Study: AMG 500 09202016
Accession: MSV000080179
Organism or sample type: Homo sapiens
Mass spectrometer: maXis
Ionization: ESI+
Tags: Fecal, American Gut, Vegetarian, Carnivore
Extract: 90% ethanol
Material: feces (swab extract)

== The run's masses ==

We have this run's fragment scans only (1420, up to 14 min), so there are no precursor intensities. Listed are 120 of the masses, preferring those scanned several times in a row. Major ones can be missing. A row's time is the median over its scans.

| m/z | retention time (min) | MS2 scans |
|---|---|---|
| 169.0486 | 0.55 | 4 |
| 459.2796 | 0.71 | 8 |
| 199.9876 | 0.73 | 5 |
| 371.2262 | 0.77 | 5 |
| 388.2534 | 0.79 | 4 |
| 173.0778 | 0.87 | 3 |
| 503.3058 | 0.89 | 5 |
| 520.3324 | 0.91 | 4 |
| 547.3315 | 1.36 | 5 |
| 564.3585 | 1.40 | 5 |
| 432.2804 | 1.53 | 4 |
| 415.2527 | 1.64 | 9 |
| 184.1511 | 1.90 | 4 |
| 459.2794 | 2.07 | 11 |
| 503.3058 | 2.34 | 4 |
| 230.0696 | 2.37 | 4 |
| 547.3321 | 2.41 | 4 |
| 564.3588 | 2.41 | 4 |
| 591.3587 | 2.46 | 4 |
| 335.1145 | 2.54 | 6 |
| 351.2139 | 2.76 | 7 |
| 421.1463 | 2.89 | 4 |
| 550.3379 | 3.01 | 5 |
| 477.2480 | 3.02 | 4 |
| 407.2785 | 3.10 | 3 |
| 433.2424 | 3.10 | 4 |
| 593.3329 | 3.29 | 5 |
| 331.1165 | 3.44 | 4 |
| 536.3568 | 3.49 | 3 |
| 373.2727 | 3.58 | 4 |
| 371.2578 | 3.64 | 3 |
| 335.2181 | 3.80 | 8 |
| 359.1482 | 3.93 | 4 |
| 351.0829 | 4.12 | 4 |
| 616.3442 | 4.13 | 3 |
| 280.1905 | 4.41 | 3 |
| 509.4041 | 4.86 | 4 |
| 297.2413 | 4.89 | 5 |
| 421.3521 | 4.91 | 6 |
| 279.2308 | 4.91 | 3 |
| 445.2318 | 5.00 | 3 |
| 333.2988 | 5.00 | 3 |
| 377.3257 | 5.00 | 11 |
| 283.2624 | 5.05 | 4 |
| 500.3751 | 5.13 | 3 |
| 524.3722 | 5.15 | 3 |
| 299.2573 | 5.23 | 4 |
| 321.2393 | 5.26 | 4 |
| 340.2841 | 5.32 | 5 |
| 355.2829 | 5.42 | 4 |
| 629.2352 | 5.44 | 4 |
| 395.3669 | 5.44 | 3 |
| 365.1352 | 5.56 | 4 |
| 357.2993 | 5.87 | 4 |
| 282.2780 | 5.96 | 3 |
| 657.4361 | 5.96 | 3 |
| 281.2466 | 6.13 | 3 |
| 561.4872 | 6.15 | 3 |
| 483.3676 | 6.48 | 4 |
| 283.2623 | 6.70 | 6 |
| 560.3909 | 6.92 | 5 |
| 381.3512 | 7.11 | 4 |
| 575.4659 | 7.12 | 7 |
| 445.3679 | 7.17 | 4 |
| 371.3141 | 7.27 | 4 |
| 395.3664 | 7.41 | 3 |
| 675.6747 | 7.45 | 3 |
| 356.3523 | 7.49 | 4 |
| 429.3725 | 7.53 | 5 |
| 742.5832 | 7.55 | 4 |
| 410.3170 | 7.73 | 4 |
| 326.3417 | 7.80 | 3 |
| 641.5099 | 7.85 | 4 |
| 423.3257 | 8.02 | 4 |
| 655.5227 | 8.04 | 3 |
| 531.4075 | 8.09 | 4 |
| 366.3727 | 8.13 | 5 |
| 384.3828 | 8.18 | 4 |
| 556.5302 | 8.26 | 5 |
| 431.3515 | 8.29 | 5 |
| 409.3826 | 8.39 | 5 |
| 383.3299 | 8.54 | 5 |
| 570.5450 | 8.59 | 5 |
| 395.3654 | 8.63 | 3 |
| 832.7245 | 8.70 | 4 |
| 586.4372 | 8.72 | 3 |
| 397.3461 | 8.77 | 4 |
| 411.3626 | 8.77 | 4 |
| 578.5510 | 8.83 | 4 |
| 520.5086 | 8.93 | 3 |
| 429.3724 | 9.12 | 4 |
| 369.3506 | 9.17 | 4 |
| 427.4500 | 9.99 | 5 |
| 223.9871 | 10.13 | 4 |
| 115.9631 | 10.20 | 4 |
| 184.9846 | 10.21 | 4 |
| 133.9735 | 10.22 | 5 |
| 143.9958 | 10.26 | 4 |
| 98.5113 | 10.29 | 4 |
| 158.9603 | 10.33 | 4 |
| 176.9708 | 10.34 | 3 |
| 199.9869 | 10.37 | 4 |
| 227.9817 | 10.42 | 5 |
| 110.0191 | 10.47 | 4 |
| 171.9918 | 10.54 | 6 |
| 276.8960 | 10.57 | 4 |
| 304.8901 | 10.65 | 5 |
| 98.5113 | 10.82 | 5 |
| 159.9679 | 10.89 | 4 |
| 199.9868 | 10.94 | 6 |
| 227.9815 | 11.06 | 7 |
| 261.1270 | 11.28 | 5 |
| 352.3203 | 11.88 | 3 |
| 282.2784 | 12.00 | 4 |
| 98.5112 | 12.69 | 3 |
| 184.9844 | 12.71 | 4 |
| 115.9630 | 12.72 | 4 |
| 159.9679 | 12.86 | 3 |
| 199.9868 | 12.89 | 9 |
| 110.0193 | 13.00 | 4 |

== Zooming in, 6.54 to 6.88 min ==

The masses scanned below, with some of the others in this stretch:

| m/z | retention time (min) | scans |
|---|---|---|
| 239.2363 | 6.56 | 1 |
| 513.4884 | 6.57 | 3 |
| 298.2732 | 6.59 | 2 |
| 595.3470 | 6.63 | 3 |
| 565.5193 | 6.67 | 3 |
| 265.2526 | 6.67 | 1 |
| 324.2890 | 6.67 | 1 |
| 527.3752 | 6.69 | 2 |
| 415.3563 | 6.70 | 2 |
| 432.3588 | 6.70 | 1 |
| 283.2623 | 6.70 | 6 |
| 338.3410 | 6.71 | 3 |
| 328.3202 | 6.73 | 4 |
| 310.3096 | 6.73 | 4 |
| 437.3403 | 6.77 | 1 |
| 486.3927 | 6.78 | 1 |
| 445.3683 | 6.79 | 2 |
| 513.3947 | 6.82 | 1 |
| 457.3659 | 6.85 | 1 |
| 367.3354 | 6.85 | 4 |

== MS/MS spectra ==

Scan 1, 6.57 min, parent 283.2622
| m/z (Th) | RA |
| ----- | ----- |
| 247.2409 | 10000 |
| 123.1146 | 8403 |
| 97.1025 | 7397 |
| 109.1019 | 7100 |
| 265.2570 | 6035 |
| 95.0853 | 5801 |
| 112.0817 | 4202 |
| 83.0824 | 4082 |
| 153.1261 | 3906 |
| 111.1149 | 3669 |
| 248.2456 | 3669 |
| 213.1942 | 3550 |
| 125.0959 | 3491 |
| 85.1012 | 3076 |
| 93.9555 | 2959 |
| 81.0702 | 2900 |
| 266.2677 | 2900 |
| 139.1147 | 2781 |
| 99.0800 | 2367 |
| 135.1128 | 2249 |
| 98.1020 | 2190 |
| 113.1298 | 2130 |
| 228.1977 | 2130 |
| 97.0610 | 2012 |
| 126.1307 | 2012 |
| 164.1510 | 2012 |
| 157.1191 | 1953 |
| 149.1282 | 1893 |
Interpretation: The ion is C18H35O2+. Much of the strong signal is not assigned to this ion.

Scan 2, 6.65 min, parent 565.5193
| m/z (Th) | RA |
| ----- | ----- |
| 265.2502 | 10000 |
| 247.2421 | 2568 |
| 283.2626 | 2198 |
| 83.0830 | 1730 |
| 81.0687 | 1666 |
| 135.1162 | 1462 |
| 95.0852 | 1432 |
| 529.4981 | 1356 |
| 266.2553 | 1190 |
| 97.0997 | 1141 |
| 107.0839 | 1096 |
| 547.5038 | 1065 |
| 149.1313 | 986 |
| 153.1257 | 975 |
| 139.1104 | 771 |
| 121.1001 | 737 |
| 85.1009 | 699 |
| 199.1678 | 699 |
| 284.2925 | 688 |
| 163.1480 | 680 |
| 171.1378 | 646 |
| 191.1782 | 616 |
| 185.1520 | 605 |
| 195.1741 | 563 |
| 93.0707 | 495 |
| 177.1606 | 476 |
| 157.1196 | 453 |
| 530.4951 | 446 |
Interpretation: The ion is C36H69O4+. (p = 1.00).
Annotated peaks:
  81.0687 C6H9+
  85.1009 C6H13+
  95.0852 C7H11+
  97.0997 C7H13+
  107.0839 C8H11+
  121.1001 C9H13+
  135.1162 C10H15+
  139.1104 C9H15O+
  149.1313 C11H17+
  153.1257 C10H17O+
  185.1520 C11H21O2+
  191.1782 C14H23+
  199.1678 C12H23O2+
  265.2502 C18H33O+
  283.2626 C18H35O2+
  547.5038 C36H67O3+

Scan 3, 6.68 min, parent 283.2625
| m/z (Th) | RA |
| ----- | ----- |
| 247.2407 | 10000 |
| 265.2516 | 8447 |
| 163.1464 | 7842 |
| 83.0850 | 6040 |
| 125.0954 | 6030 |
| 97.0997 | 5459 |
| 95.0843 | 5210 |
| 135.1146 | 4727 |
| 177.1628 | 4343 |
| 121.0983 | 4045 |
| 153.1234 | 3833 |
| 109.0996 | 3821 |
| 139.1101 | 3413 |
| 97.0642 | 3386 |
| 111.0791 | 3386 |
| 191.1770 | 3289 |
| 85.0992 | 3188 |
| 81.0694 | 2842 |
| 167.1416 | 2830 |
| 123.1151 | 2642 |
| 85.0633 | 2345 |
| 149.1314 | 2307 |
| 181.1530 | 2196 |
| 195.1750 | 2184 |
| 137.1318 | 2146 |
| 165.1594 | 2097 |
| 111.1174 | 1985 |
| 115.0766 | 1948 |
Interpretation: The ion is C18H35O2+. Possibly formed in the source. (p = 1.00).
Annotated peaks:
  81.0694 C6H9+
  83.0850 C6H11+
  85.0633 C5H9O+
  95.0843 C7H11+
  97.0642 C6H9O+
  97.0997 C7H13+
  109.0996 C8H13+
  111.0791 C7H11O+
  123.1151 C9H15+
  125.0954 C8H13O+
  137.1318 C10H17+
  139.1101 C9H15O+
  149.1314 C11H17+
  167.1416 C11H19O+
  247.2407 C18H31+
  265.2516 C18H33O+

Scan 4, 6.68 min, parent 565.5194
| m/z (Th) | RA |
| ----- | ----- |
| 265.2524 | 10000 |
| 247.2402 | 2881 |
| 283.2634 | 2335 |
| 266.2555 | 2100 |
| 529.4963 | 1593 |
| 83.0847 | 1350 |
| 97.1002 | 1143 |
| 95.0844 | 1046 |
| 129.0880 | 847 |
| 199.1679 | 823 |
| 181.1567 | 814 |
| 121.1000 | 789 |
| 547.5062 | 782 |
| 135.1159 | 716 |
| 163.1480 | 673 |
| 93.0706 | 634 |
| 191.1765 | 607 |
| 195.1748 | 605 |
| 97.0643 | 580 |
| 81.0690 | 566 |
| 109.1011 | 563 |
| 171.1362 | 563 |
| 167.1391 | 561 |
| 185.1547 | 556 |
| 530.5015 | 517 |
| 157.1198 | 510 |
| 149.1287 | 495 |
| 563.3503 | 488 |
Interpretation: The ion is C36H69O4+.

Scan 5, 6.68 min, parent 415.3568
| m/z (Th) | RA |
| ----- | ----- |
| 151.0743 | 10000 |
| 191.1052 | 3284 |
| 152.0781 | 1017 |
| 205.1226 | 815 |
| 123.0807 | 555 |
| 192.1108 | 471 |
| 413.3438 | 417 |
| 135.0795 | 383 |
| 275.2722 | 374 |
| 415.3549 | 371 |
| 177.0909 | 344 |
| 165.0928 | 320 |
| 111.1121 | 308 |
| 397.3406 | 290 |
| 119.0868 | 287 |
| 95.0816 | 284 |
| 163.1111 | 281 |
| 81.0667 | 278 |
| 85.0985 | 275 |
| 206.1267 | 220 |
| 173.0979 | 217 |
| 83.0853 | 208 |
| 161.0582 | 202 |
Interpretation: Tentative composition C28H47O2+. A better scan would help confirm this. (p = 0.84).
Annotated peaks:
  151.0743 C9H11O2+
  191.1052 C12H15O2+
  415.3549 precursor
Ranked candidates for C28H46O2 [M+H]+:
  dehydro-gamma-tocopherol, Cc1c(O)cc2c(c1C)OC(C)(CCCC(C)CCCC(C)CCCC(C)C)C=C2, p=0.10
  CC(C)=CCCC(C)CCCC(C)CCCC1(C)CCc2cc(O)c(C)c(C)c2O1, p=0.06
  CC(=CCCC(C)CCCC1(C)CCc2cc(O)c(C)c(C)c2O1)CCCC(C)C, p=0.05
  Cc1cc(O)c(C)c2c1OC(C)(CCCC(C)CCCC(C)CCCC(C)C)C=C2, p=0.05
  CC(=CCCC(C)CCCC1(C)CCc2c(C)c(O)cc(C)c2O1)CCCC(C)C, p=0.05
  none of these, p=0.69

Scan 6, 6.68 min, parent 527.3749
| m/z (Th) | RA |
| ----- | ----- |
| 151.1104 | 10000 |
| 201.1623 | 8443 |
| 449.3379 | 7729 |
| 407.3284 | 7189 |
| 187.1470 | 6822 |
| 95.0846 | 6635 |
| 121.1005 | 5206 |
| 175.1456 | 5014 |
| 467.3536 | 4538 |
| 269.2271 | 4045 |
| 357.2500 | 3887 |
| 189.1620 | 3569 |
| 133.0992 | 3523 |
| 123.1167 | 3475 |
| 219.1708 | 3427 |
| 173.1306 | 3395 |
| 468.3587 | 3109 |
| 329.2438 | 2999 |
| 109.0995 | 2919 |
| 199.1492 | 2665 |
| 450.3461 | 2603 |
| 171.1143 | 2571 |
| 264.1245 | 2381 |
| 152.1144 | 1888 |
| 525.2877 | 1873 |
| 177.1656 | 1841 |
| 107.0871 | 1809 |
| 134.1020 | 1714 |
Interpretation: Tentative composition C33H51O5+. This spectrum alone may not be enough to confirm it. (p = 0.60).
Annotated peaks:
  95.0846 C7H11+
  109.0995 C8H13+
  121.1005 C9H13+
  123.1167 C9H15+
  133.0992 C10H13+
  151.1104 C10H15O+
  173.1306 C13H17+
  187.1470 C14H19+
  189.1620 C14H21+
  201.1623 C15H21+
  329.2438 C22H33O2+
  407.3284 C29H43O+
  449.3379 C31H45O2+
  450.3461 C31H46O2+•
  468.3587 C31H48O3+•

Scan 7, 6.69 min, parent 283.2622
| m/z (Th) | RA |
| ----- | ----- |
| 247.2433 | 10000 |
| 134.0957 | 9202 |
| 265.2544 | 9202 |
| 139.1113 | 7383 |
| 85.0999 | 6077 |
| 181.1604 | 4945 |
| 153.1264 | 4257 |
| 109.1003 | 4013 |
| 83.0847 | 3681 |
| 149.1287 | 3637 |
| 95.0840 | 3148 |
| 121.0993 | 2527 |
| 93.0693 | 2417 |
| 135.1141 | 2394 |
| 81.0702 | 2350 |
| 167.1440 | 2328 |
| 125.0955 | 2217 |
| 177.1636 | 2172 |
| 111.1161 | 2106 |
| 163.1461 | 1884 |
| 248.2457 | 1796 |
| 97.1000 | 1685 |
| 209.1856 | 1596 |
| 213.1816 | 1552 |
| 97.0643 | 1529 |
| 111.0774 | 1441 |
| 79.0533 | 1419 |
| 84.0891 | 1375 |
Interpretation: The ion is C18H35O2+. Possibly formed in the source.

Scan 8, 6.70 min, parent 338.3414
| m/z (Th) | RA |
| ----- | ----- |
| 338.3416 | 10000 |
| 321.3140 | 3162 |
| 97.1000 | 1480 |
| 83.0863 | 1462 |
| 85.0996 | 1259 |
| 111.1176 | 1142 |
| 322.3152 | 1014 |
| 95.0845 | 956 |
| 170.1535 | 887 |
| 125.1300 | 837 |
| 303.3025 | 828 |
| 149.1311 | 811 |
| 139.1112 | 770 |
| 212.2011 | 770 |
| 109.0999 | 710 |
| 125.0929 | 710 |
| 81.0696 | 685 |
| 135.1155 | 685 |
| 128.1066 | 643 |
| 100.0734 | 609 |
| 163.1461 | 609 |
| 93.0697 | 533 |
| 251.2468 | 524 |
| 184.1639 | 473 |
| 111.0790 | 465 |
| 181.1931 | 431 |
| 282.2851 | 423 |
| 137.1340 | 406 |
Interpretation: Tentatively the lipid FA 22:1 amide (C22H43NO, [M+H]+). (p = 0.56).
Annotated peaks:
  81.0696 C6H9+
  85.0996 C6H13+
  93.0697 C7H9+
  95.0845 C7H11+
  97.1000 C7H13+
  109.0999 C8H13+
  111.0790 C7H11O+
  128.1066 C7H14NO+
  135.1155 C10H15+
  139.1112 C9H15O+
  149.1311 C11H17+
  163.1461 C12H19+
  170.1535 C10H20NO+
  181.1931 C13H25+
  303.3025 C22H39+
  321.3140 C22H41O+
  338.3416 precursor

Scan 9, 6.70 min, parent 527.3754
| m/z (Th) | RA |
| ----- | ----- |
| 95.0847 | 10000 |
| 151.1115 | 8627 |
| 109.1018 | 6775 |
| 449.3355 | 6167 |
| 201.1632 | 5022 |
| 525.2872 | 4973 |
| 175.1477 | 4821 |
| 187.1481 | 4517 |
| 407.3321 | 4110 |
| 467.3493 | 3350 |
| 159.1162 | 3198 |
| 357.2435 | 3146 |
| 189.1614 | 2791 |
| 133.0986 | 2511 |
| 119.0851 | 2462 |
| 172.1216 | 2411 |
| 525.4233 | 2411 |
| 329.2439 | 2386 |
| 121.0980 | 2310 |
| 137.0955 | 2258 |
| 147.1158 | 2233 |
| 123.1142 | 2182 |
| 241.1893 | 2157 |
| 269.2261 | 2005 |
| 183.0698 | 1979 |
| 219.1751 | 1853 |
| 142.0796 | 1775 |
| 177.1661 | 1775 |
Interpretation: Tentative composition C33H51O5+. This spectrum alone may not be enough to confirm it.

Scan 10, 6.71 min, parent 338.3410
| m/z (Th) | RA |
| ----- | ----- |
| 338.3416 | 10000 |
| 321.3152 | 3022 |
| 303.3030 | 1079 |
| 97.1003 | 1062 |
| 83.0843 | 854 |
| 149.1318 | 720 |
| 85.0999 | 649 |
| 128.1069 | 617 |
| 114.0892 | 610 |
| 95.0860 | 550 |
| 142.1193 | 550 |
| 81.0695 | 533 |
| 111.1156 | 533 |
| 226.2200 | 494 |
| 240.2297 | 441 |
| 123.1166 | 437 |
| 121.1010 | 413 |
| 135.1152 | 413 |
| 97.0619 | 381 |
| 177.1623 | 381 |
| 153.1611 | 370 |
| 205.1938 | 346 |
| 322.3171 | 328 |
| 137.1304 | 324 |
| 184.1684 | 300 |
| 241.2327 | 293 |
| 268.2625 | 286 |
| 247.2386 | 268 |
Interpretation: Neutral losses: H2O + NH3 to 303.3030. By mass alone: 135.1152 C10H15+, 128.1069 C7H14NO+, 123.1166 C9H15+, 121.1010 C9H13+, 111.1156 C8H15+, 97.1003 C7H13+, 85.0999 C6H13+, 83.0843 C6H11+, 81.0695 C6H9+. Formula: undetermined. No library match.

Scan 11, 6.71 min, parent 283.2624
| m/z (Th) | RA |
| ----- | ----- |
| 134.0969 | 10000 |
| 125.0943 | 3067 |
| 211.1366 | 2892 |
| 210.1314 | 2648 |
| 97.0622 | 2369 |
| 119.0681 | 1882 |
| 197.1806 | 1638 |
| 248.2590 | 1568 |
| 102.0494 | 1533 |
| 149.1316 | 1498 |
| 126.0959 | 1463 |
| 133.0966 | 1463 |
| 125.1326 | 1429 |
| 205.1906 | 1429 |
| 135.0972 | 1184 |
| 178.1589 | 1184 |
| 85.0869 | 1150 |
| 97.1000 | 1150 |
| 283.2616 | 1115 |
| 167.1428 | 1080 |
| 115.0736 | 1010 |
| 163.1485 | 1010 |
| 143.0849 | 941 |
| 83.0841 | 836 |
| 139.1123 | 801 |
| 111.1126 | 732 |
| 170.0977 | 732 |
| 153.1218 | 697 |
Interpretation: The ion is C18H35O2+. Possibly formed in the source.

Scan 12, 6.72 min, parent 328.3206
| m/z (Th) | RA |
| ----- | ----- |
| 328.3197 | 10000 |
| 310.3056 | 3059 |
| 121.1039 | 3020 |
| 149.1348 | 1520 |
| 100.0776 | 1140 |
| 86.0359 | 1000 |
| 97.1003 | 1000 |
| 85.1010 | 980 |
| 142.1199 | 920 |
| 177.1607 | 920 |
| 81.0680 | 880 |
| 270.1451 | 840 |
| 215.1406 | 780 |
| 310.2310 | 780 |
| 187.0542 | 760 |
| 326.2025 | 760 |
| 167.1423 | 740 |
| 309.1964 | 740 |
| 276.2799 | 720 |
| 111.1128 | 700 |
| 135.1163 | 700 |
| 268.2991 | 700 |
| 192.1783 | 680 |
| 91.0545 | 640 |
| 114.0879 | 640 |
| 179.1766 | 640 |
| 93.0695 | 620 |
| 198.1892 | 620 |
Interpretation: The ion is C20H42NO2+.

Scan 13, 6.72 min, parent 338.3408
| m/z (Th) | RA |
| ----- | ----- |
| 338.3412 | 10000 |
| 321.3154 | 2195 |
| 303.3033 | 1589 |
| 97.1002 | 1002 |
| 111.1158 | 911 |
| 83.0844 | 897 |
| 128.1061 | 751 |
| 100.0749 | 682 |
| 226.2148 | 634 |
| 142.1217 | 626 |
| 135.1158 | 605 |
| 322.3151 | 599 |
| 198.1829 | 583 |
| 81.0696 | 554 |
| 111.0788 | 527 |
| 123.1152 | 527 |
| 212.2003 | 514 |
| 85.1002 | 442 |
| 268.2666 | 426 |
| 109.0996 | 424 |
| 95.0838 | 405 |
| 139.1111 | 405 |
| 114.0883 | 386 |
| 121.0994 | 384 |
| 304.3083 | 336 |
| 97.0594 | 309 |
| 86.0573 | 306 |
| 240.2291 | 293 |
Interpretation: The ion is C22H44NO+. (p = 1.00).
Annotated peaks:
  81.0696 C6H9+
  83.0844 C6H11+
  85.1002 C6H13+
  95.0838 C7H11+
  97.1002 C7H13+
  100.0749 C5H10NO+
  109.0996 C8H13+
  111.0788 C7H11O+
  111.1158 C8H15+
  121.0994 C9H13+
  123.1152 C9H15+
  128.1061 C7H14NO+
  135.1158 C10H15+
  139.1111 C9H15O+
  142.1217 C8H16NO+
  198.1829 C12H24NO+
  212.2003 C13H26NO+
  226.2148 C14H28NO+
  240.2291 C15H30NO+
  303.3033 C22H39+
  338.3412 precursor

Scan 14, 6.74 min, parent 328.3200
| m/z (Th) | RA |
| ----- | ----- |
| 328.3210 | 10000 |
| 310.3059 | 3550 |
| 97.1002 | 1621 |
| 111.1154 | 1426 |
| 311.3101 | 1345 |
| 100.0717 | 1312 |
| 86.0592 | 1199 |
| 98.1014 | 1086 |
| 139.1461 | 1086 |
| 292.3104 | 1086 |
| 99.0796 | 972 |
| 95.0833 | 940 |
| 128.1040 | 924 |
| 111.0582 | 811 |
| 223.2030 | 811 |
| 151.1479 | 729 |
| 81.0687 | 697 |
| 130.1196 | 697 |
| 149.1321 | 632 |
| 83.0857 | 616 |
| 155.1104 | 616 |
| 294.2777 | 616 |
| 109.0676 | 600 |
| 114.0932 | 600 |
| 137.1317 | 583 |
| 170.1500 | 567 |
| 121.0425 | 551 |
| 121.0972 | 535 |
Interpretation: By mass alone: 139.1461 C10H19+, 111.1154 C8H15+, 97.1002 C7H13+, 86.0592 C4H8NO+, 83.0857 C6H11+, 81.0687 C6H9+. Formula: undetermined. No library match.

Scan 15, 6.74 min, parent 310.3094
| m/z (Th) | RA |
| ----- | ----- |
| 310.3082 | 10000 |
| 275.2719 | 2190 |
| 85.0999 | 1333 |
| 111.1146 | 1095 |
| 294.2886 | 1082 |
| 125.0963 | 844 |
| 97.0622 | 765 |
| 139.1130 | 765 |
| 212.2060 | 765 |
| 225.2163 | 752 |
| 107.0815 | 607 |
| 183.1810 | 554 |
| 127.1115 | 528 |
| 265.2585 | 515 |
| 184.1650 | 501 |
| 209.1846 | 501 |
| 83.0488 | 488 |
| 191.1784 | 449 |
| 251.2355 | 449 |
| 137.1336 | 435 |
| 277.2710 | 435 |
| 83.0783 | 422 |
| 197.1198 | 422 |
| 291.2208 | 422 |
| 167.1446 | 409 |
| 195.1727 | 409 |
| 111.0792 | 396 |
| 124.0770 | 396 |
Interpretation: Tentative composition C20H40NO+.

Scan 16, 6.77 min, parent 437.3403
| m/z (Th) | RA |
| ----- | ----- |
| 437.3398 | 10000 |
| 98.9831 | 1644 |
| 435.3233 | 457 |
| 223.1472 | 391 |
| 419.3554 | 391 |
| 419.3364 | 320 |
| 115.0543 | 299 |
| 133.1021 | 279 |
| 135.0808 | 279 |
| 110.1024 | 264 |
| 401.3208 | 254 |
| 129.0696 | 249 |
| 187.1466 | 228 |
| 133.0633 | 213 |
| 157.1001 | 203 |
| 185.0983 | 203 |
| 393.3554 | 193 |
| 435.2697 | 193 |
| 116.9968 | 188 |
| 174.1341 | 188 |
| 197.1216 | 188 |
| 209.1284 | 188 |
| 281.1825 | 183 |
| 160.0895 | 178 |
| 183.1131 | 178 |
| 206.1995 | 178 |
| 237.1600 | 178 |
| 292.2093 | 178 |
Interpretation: By mass alone: 157.1001 C12H13+, 129.0696 C10H9+, 115.0543 C9H7+. Formula: undetermined. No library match.

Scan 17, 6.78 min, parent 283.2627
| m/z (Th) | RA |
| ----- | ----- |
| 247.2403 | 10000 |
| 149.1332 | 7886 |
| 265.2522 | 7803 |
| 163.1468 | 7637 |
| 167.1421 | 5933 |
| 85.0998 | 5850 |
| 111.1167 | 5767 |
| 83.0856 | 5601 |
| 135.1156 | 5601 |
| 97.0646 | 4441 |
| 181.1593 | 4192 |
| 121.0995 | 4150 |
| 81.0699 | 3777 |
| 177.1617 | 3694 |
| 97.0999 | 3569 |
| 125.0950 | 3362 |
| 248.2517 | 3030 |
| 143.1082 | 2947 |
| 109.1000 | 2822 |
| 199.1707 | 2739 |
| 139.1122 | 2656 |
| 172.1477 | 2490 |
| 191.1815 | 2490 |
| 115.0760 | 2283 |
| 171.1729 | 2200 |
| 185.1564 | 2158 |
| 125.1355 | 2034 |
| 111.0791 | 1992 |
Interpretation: The ion is C18H35O2+. (p = 1.00).
Annotated peaks:
  81.0699 C6H9+
  83.0856 C6H11+
  85.0998 C6H13+
  97.0646 C6H9O+
  97.0999 C7H13+
  109.1000 C8H13+
  111.0791 C7H11O+
  111.1167 C8H15+
  121.0995 C9H13+
  125.0950 C8H13O+
  135.1156 C10H15+
  167.1421 C11H19O+
  171.1729 C11H23O+
  247.2403 C18H31+
  265.2522 C18H33O+

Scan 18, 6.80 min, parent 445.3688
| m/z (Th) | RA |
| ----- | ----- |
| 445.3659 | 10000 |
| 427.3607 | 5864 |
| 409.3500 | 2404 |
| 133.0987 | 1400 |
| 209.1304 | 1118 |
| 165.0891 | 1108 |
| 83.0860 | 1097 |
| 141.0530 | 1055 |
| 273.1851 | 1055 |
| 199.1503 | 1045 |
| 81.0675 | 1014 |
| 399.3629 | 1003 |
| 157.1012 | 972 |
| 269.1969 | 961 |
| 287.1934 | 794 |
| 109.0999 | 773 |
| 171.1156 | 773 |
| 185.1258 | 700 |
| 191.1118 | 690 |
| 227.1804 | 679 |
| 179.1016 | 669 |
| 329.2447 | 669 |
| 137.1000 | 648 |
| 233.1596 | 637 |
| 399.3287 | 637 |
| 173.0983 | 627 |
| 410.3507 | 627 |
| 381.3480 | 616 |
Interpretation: Tentative composition C29H49O3+. A better scan would help confirm this.

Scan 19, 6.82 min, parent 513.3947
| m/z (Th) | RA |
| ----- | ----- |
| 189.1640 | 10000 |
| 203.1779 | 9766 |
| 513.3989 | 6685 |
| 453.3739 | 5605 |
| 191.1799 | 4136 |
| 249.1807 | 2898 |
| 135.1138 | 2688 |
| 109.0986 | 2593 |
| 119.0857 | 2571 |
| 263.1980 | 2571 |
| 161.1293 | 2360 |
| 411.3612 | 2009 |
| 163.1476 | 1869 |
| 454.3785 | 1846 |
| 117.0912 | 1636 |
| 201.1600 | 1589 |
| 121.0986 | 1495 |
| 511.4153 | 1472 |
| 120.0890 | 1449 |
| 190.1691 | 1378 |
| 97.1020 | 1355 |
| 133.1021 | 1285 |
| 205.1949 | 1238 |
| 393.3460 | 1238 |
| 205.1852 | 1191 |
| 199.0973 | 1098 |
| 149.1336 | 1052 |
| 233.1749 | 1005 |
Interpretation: By mass alone: 163.1476 C12H19+. Formula: undetermined. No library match.

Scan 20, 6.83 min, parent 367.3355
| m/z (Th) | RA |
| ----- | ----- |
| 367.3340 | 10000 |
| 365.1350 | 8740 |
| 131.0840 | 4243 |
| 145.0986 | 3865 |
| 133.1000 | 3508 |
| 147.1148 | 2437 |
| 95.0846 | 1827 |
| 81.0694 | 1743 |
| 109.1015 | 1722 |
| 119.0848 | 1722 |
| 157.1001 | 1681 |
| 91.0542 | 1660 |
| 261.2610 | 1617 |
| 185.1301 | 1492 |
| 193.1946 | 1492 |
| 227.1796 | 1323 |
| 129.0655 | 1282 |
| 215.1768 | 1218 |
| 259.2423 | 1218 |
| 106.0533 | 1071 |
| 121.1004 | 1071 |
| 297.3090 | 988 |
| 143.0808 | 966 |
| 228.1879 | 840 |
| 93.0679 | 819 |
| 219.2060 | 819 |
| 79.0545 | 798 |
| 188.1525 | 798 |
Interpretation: Tentative composition C27H43+. (p = 0.86).
Annotated peaks:
  79.0545 C6H7+
  81.0694 C6H9+
  91.0542 C7H7+
  95.0846 C7H11+
  119.0848 C9H11+
  121.1004 C9H13+
  131.0840 C10H11+
  133.1000 C10H13+
  147.1148 C11H15+
  157.1001 C12H13+
  185.1301 C14H17+
  193.1946 C14H25+
  215.1768 C16H23+
  367.3340 precursor
Ranked candidates:
  4beta-hydroxy-cholesterol (LMST01010014), CC(C)CCCC(C)C1CCC2C3CC=C4C(O)C(O)CCC4(C)C3CCC12C as [M+H-2H2O]+, p=0.12
  CC(C)CCCC(C)C1CC=C2C3=C(CCC21C)C1(C)CC=CCC1CC3 as [M+H]+, p=0.10
  CC(C)CCCC(C)C1CCC2C3=CC=C4C=CCCC4(C)C3CCC21C as [M+H]+, p=0.06
  none of these, p=0.72

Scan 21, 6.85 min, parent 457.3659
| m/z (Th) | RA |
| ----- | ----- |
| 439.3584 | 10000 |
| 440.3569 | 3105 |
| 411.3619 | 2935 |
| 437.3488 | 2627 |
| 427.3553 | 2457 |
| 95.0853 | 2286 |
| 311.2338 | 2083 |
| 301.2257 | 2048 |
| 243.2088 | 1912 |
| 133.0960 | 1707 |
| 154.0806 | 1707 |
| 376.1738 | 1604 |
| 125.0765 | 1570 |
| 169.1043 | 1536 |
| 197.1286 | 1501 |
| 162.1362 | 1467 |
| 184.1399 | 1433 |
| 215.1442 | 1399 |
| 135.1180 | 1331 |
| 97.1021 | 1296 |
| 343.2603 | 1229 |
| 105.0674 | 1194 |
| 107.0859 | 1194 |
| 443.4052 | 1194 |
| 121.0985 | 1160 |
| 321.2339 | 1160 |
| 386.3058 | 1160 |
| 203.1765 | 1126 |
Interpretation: The ion is C30H49O3+.

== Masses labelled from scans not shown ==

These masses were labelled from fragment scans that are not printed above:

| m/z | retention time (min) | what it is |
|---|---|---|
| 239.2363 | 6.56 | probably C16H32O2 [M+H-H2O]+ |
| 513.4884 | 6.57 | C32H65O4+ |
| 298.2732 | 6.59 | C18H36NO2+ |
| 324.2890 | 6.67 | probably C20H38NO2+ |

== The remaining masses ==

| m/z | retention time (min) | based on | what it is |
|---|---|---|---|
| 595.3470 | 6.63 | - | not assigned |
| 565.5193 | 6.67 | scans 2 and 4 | C36H69O4+ |
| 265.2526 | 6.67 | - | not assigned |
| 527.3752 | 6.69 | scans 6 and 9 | tentatively C33H51O5+ |
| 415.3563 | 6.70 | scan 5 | tentatively C28H47O2+ |
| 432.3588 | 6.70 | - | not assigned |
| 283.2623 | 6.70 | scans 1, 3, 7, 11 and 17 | probably C18H35O2+ (the spectrum may be mixed) |
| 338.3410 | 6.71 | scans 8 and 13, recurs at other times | tentatively FA 22:1 amide, C22H43NO [M+H]+, usually a lab contaminant (perhaps background, or a peak's tail) |
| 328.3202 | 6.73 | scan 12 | probably C20H42NO2+ |
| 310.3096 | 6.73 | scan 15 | tentatively C20H40NO+ |
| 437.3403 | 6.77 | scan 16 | not assigned |
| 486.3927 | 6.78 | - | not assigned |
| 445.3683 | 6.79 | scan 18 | tentatively C29H49O3+ |
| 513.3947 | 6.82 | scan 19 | not assigned |
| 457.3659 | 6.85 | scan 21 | probably C30H49O3+ |
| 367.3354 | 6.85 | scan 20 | tentatively C27H43+ |